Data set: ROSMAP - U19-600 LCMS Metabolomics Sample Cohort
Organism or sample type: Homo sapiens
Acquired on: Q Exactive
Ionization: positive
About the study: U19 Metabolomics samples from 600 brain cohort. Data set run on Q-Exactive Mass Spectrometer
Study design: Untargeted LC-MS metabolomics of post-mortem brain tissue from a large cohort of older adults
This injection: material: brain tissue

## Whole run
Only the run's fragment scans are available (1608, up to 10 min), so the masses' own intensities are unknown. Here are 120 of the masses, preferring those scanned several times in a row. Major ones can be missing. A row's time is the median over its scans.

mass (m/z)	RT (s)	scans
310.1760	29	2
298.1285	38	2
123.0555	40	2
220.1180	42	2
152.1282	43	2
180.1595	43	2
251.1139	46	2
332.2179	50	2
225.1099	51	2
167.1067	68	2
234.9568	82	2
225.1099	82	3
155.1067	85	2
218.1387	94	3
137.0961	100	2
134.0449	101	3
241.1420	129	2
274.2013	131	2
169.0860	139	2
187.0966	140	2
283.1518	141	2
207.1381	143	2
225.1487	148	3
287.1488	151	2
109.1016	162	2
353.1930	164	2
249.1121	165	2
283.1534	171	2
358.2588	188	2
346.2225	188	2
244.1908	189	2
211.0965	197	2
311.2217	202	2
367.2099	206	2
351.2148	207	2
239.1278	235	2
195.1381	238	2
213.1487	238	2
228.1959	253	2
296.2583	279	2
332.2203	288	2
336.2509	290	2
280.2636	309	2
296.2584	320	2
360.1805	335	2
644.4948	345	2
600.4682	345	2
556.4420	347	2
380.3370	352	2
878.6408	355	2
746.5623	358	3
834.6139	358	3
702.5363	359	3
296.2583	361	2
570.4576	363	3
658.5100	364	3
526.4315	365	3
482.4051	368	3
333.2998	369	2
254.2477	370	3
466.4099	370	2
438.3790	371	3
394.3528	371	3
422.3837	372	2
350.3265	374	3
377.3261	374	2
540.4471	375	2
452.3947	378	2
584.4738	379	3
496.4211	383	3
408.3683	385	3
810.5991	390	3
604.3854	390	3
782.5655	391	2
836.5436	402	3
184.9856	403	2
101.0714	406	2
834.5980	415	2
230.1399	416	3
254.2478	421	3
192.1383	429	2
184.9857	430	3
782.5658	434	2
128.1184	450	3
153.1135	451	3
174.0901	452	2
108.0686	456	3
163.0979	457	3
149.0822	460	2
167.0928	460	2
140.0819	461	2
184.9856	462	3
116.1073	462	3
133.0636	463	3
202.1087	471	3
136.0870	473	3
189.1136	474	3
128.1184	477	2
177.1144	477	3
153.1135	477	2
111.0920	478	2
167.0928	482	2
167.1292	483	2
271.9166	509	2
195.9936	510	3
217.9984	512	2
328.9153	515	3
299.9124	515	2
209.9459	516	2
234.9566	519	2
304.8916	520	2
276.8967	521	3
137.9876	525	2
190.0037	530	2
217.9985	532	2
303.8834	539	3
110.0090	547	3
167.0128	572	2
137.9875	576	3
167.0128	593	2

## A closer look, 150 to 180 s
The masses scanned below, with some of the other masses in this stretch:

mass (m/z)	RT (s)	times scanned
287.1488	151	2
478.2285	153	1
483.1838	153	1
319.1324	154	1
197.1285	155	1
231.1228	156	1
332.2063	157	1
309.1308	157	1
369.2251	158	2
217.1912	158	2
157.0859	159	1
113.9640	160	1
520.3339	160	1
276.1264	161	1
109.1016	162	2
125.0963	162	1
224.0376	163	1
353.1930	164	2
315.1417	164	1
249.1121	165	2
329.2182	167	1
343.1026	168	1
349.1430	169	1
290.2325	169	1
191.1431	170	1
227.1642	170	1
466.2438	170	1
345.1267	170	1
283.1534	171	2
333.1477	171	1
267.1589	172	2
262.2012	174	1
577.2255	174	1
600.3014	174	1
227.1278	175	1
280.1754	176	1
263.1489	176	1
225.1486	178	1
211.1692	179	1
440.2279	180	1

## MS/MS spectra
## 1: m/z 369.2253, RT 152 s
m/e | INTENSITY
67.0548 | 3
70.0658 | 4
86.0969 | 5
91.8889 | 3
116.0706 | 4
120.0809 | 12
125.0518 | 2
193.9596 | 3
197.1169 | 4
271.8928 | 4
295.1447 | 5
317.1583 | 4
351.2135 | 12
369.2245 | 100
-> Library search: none. No formula scored well. Small ions: 120.0809 C8H10N+, 116.0706 C5H10NO2+, 86.0969 C5H12N+, 70.0658 C4H8N+, 67.0548 C5H7+. Possible markers: 120.0809 (phenylalanine immonium), 86.0969 (leucine or isoleucine immonium), 70.0658 (proline immonium).

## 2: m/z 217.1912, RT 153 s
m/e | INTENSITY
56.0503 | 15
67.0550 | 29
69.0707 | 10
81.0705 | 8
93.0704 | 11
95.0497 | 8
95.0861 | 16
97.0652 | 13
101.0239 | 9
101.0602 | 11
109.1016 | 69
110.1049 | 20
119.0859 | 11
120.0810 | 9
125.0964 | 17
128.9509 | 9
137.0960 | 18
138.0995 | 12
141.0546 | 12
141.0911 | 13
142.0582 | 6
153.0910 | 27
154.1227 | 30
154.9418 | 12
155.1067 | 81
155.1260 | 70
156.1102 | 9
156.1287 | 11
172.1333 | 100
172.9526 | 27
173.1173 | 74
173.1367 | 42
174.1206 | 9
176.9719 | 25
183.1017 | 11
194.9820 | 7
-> Best ion formula, uncertain: C11H25N2O2+. Another ion of the same compound would help confirm this. Some main peaks are unassigned, so the spectrum may be mixed.

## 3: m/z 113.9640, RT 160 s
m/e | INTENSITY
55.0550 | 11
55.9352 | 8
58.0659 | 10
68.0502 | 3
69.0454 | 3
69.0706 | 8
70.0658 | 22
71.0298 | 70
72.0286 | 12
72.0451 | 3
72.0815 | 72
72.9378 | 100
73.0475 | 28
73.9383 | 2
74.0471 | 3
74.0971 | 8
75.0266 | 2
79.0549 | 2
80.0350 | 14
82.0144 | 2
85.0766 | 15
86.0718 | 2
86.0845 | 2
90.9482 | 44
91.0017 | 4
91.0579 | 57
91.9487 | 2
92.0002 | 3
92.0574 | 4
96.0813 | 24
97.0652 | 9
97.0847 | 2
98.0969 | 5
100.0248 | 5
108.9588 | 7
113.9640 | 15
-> Reads as iron adduct ion (FeC2H4NO+). A better scan would help confirm this. (p = 0.95)

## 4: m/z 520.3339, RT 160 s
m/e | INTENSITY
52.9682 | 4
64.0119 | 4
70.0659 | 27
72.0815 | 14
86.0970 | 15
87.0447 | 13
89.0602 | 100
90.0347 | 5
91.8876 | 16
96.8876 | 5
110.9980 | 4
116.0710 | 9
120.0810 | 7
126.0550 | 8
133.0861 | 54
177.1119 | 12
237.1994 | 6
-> Best ion formula, uncertain: C22H50NO12+. (p = 0.81). Class: Organooxygen compounds.
Peak formulas, by exact mass:
  87.0447: C4H7O2+
  89.0602: C4H9O2+
  133.0861: C6H13O3+
  177.1119: C8H17O4+

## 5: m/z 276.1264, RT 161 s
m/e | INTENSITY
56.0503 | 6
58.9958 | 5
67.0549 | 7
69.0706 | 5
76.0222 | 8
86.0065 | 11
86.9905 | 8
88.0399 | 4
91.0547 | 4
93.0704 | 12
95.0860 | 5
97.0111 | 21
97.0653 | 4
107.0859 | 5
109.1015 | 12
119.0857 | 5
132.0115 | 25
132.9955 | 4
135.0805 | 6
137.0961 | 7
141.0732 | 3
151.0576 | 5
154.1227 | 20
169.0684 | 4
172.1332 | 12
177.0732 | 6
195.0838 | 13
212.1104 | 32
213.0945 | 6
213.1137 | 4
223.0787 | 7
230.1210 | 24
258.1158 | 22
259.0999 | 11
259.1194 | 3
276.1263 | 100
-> Tentatively 2-(7-carboxyheptyl)-1,3-thiazolidine-4-carboxylic acid, O=C(O)CCCCCCCC1NC(C(=O)O)CS1 (C12H21NO4S, [M+H]+). (p = 0.68). Class: Carboxylic acids and derivatives.
Ranked candidates for C12H21NO4S [M+H]+:
  2-(7-carboxyheptyl)-1,3-thiazolidine-4-carboxylic acid, O=C(O)CCCCCCCC1NC(C(=O)O)CS1 68%
  other 32%
Peak formulas, by exact mass:
  56.0503: C3H6N+
  58.9958: C2H3S+
  67.0549: C5H7+
  69.0706: C5H9+
  76.0222: C2H6NS+
  86.0065: C3H4NS+
  86.9905: C3H3OS+
  88.0399: C3H6NO2+
  91.0547: C7H7+
  93.0704: C7H9+
  95.0860: C7H11+
  97.0111: C5H5S+
  97.0653: C6H9O+
  107.0859: C8H11+
  109.1015: C8H13+
  119.0857: C9H11+
  132.0115: C4H6NO2S+
  132.9955: C4H5O3S+
  135.0805: C9H11O+
  137.0961: C9H13O+
  141.0732: C8H13S+
  151.0576: C9H11S+
  154.1227: C9H16NO+
  169.0684: C9H13OS+
  172.1332: C9H18NO2+
  177.0732: C11H13S+
  195.0838: C11H15OS+
  212.1104: C11H18NOS+
  213.0945: C11H17O2S+
  223.0787: C12H15O2S+
  230.1210: C11H20NO2S+
  258.1158: C12H20NO3S+
  259.0999: C12H19O4S+
  276.1263: C12H22NO4S+ (precursor)

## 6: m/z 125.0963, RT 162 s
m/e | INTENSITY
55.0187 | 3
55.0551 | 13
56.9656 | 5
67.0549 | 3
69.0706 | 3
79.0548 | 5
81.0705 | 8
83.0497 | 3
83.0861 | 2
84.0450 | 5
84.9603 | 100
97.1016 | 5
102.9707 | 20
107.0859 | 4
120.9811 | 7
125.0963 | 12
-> C8H13O+; most likely C8H12O as [M+H]+. No structure assigned. Some main peaks are unassigned, so the spectrum may be mixed.

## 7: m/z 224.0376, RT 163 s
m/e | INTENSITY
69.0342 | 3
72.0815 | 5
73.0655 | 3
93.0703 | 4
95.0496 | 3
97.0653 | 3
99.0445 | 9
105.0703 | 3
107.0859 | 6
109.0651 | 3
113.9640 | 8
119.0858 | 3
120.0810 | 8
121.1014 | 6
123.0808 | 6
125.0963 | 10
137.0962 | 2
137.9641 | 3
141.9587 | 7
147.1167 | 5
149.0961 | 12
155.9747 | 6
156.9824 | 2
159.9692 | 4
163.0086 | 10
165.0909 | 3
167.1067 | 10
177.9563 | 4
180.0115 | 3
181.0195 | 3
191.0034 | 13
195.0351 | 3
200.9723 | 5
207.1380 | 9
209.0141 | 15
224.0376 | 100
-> Composition C10H10NO3S+; not identified further. A better scan would help confirm this.

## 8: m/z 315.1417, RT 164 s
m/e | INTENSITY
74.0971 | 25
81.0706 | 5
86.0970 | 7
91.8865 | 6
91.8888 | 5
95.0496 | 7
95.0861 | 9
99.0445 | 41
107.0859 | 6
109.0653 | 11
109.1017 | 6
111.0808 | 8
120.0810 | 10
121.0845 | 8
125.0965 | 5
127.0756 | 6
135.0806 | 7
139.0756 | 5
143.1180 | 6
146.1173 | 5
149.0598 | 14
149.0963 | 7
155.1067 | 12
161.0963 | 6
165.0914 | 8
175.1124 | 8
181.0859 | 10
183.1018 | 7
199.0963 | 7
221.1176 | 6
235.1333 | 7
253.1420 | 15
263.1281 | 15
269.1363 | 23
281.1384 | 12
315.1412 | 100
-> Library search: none. Ranked ion formulas (unconfirmed): C11H19N6O5+ 0.56. If right, neutral C11H18N6O5, [M+H]+. Under C11H19N6O5+: peaks explained: 269.1363 C10H17N6O3+, 253.1420 C10H17N6O2+, 146.1173 C7H16NO2+, 143.1180 C7H15N2O+, 127.0756 C7H11O2+, 120.0810 C8H10N+, 111.0808 C7H11O+, 109.0653 C7H9O+, 99.0445 C5H7O2+, 95.0861 C7H11+, 95.0496 C6H7O+, 86.0970 C5H12N+, 81.0706 C6H9+, 74.0971 C4H12N+. Neutral losses: CH2O2 to 269.1363.

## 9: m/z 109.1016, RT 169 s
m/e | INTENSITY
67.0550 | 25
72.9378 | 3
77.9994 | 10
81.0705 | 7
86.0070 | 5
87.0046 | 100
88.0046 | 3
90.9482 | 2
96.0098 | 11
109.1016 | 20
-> Composition C8H13+; not identified further. A better scan would help confirm this. Some main peaks are unassigned, so the spectrum may be mixed.

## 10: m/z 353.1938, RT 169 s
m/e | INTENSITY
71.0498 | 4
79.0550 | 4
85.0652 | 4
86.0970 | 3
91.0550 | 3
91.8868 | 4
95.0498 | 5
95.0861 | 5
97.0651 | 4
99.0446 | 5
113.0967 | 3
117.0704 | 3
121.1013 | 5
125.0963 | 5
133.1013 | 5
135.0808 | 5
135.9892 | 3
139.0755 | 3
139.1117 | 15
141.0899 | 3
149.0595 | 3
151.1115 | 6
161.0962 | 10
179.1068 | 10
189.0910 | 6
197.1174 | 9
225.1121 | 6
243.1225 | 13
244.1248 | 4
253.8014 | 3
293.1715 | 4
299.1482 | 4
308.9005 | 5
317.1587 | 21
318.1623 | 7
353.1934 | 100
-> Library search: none. No formula scored well. Small ions: 161.0962 C11H13O+, 139.1117 C9H15O+, 135.0808 C9H11O+, 133.1013 C10H13+, 125.0963 C8H13O+, 121.1013 C9H13+, 117.0704 C9H9+, 113.0967 C7H13O+, 99.0446 C5H7O2+, 97.0651 C6H9O+, 95.0861 C7H11+, 95.0498 C6H7O+, 91.0550 C7H7+, 86.0970 C5H12N+, 85.0652 C5H9O+, 71.0498 C4H7O+. Possible markers: 86.0970 (leucine or isoleucine immonium).

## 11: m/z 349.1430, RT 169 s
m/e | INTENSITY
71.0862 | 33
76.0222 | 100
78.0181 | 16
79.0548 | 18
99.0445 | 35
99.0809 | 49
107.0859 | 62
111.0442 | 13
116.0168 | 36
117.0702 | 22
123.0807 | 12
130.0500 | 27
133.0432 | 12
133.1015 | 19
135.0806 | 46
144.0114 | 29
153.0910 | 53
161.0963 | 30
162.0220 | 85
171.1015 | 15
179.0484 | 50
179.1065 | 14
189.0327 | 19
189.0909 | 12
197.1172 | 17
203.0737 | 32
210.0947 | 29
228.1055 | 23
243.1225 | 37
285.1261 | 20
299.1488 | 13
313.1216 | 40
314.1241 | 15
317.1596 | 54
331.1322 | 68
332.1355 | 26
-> C14H25N2O6S+; most likely C14H24N2O6S as [M+H]+. No structure assigned. (p = 0.87). Class: Carboxylic acids and derivatives.
Ranked candidates for C14H24N2O6S [M+H]+:
  CCCCCC(=O)C(CC(=O)O)SCC(N)C(=O)NCC(=O)O (in silico) 10%
  other 90%
Peak formulas, by exact mass:
  71.0862: C5H11+
  76.0222: C2H6NS+
  78.0181: CH4NO3+
  79.0548: C6H7+
  99.0445: C5H7O2+
  99.0809: C6H11O+
  107.0859: C8H11+
  111.0442: C6H7O2+
  116.0168: C4H6NOS+
  117.0702: C9H9+
  123.0807: C8H11O+
  130.0500: C5H8NO3+
  133.0432: C4H9N2OS+
  133.1015: C10H13+
  135.0806: C9H11O+
  144.0114: C5H6NO2S+
  153.0910: C9H13O2+
  161.0963: C11H13O+
  162.0220: C5H8NO3S+
  171.1015: C9H15O3+
  179.0484: C5H11N2O3S+
  179.1065: C11H15O2+
  189.0327: C6H9N2O3S+
  189.0909: C12H13O2+
  197.1172: C11H17O3+
  203.0737: C9H15O3S+
  210.0947: C11H16NOS+
  228.1055: C11H18NO2S+
  243.1225: C12H19O5+
  313.1216: C14H21N2O4S+

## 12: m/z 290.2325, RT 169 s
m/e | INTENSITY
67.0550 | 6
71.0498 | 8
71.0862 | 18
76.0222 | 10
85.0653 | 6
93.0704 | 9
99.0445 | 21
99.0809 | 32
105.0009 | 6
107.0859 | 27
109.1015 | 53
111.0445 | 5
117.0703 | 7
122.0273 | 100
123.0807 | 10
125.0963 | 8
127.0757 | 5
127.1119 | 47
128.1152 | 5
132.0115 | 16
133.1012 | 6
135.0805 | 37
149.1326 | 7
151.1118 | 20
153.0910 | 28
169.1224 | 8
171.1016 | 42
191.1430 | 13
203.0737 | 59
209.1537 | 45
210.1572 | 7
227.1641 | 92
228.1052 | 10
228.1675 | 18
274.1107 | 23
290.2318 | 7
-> C15H32NO4+; most likely C15H28O4 as [M+NH4]+. No structure assigned. (p = 0.83).
Peak formulas, by exact mass:
  67.0550: C5H7+
  71.0498: C4H7O+
  71.0862: C5H11+
  85.0653: C5H9O+
  93.0704: C7H9+
  99.0445: C5H7O2+
  99.0809: C6H11O+
  107.0859: C8H11+
  109.1015: C8H13+
  111.0445: C6H7O2+
  117.0703: C9H9+
  123.0807: C8H11O+
  125.0963: C8H13O+
  127.0757: C7H11O2+
  127.1119: C8H15O+
  133.1012: C10H13+
  135.0805: C9H11O+
  149.1326: C11H17+
  151.1118: C10H15O+
  153.0910: C9H13O2+
  191.1430: C13H19O+
  209.1537: C13H21O2+
  227.1641: C13H23O3+
  290.2318: C15H32NO4+ (precursor)

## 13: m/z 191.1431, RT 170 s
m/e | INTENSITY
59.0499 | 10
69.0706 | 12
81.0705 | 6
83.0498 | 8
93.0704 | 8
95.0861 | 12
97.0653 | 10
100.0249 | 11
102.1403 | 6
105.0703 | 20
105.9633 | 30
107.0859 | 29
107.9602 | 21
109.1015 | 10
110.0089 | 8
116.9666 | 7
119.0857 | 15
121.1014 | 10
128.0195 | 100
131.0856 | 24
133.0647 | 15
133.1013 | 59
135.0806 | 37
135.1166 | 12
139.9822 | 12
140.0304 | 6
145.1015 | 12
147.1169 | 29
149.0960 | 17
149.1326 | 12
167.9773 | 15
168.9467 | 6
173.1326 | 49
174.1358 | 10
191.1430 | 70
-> Composition C13H19O+; not identified further. (p = 1.00).
Peak formulas, by exact mass:
  59.0499: C3H7O+
  69.0706: C5H9+
  81.0705: C6H9+
  83.0498: C5H7O+
  93.0704: C7H9+
  95.0861: C7H11+
  97.0653: C6H9O+
  105.0703: C8H9+
  107.0859: C8H11+
  109.1015: C8H13+
  119.0857: C9H11+
  121.1014: C9H13+
  131.0856: C10H11+
  133.0647: C9H9O+
  133.1013: C10H13+
  135.0806: C9H11O+
  135.1166: C10H15+
  145.1015: C11H13+
  147.1169: C11H15+
  149.0960: C10H13O+
  149.1326: C11H17+
  173.1326: C13H17+
  191.1430: C13H19O+ (precursor)

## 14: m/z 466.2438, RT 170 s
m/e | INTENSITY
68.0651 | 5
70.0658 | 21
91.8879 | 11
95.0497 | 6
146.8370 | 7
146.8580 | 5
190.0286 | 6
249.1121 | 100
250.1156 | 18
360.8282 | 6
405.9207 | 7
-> Best ion formula, uncertain: C24H36NO8+. A better scan would help confirm this. (p = 0.82).
Peak formulas, by exact mass:
  95.0497: C6H7O+
  249.1121: C14H17O4+

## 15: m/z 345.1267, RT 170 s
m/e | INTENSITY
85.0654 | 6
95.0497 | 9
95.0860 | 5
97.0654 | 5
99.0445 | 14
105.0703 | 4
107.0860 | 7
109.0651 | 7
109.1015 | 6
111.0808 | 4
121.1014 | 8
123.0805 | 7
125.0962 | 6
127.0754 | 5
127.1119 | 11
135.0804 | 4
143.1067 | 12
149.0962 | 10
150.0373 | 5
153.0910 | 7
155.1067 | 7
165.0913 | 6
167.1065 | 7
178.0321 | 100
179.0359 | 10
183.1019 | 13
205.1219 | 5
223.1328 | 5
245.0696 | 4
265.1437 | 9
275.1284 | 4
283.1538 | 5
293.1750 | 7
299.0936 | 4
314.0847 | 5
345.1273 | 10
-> Tentatively CNCCN1C(=O)C(O)C(c2ccc(O)cc2)Sc2ccccc21 (C18H20N2O3S, [M+H]+). (p = 0.61).
Ranked candidates for C18H20N2O3S [M+H]+:
  CNCCN1C(=O)C(O)C(c2ccc(O)cc2)Sc2ccccc21 61%
  other 39%
Peak formulas, by exact mass:
  85.0654: C5H9O+
  95.0497: C6H7O+
  95.0860: C7H11+
  97.0654: C6H9O+
  99.0445: C5H7O2+
  105.0703: C8H9+
  107.0860: C8H11+
  109.0651: C7H9O+
  109.1015: C8H13+
  111.0808: C7H11O+
  121.1014: C9H13+
  123.0805: C8H11O+
  125.0962: C8H13O+
  127.0754: C7H11O2+
  127.1119: C8H15O+
  135.0804: C9H11O+
  143.1067: C8H15O2+
  149.0962: C10H13O+
  150.0373: C8H8NS+
  153.0910: C9H13O2+
  155.1067: C9H15O2+
  165.0913: C10H13O2+
  167.1065: C10H15O2+
  178.0321: C9H8NOS+
  183.1019: C10H15O3+
  205.1219: C13H17O2+
  314.0847: C17H16NO3S+
  345.1273: C18H21N2O3S+ (precursor)

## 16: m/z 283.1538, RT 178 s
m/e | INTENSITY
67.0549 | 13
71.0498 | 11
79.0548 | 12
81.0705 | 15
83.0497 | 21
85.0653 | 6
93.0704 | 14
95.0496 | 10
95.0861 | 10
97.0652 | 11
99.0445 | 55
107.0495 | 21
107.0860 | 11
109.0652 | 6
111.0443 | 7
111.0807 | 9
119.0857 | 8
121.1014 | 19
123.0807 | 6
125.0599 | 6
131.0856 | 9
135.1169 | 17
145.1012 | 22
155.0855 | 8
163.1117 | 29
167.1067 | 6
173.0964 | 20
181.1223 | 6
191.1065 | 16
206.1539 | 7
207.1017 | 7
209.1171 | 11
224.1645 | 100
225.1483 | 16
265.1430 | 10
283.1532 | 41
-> Composition C15H23O5+; not identified further. (p = 1.00).
Peak formulas, by exact mass:
  67.0549: C5H7+
  71.0498: C4H7O+
  79.0548: C6H7+
  81.0705: C6H9+
  83.0497: C5H7O+
  85.0653: C5H9O+
  93.0704: C7H9+
  95.0496: C6H7O+
  95.0861: C7H11+
  97.0652: C6H9O+
  99.0445: C5H7O2+
  107.0495: C7H7O+
  107.0860: C8H11+
  109.0652: C7H9O+
  111.0443: C6H7O2+
  111.0807: C7H11O+
  119.0857: C9H11+
  121.1014: C9H13+
  123.0807: C8H11O+
  125.0599: C7H9O2+
  131.0856: C10H11+
  135.1169: C10H15+
  145.1012: C11H13+
  155.0855: C12H11+
  163.1117: C11H15O+
  167.1067: C10H15O2+
  173.0964: C12H13O+
  181.1223: C11H17O2+
  191.1065: C12H15O2+
  207.1017: C12H15O3+
  209.1171: C12H17O3+
  225.1483: C13H21O3+
  283.1532: C15H23O5+ (precursor)

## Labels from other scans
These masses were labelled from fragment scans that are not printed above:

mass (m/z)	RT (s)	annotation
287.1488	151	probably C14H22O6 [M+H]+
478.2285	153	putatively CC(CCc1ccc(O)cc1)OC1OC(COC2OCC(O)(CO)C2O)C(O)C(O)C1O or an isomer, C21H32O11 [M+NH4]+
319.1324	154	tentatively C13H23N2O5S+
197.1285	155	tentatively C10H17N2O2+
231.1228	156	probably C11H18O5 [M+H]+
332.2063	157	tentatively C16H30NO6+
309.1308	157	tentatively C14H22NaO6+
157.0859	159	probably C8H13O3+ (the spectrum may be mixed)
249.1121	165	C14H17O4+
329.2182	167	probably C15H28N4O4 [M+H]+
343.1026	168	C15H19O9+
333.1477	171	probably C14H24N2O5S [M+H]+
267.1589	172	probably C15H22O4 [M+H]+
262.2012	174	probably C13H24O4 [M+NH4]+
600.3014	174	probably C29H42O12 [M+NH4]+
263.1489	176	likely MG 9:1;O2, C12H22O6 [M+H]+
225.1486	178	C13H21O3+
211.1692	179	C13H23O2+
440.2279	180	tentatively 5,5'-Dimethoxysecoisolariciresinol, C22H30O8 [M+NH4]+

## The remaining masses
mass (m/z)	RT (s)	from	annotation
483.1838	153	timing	probably [M+Na]+ of the molecule that gives 478.2285 (C21H32O11)
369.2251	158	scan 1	unassigned
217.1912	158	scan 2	tentatively C11H25N2O2+ (the spectrum may be mixed)
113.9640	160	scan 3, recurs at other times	probably an iron adduct ion (perhaps background, or a peak's tail)
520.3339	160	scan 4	tentatively C22H50NO12+
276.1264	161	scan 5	tentatively 2-(7-carboxyheptyl)-1,3-thiazolidine-4-carboxylic acid, C12H21NO4S [M+H]+
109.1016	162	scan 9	probably C8H13+ (the spectrum may be mixed)
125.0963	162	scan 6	probably C8H12O [M+H]+ (the spectrum may be mixed)
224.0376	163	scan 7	probably C10H10NO3S+
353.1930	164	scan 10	unassigned
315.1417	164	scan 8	unassigned
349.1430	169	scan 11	probably C14H24N2O6S [M+H]+
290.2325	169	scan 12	probably C15H28O4 [M+NH4]+
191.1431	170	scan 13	C13H19O+
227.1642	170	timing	probably [M+H-H2O]+ of the molecule that gives 262.2012 (C13H24O4)
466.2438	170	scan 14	tentatively C24H36NO8+
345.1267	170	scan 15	tentatively CNCCN1C(=O)C(O)C(c2ccc(O)cc2)Sc2ccccc21, C18H20N2O3S [M+H]+
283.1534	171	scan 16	C15H23O5+
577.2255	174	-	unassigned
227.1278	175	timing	probably [M+H-2H2O]+ of the molecule that gives 263.1489 (likely MG 9:1;O2)
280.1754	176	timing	probably [M+NH4]+ of the molecule that gives 263.1489 (likely MG 9:1;O2)

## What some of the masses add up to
- At 153 s, 2 masses probably come from one molecule, putatively CC(CCc1ccc(O)cc1)OC1OC(COC2OCC(O)(CO)C2O)C(O)C(O)C1O or an isomer (C21H32O11): 478.2285 [M+NH4]+ and 483.1838 [M+Na]+.
- At 174 s, 2 masses probably come from one molecule, C13H24O4: 262.2012 [M+NH4]+ and 227.1642 [M+H-H2O]+.
- At 176 s, 3 masses probably come from one molecule, likely MG 9:1;O2 (C12H22O6): 263.1489 [M+H]+, 280.1754 [M+NH4]+ and 227.1278 [M+H-2H2O]+.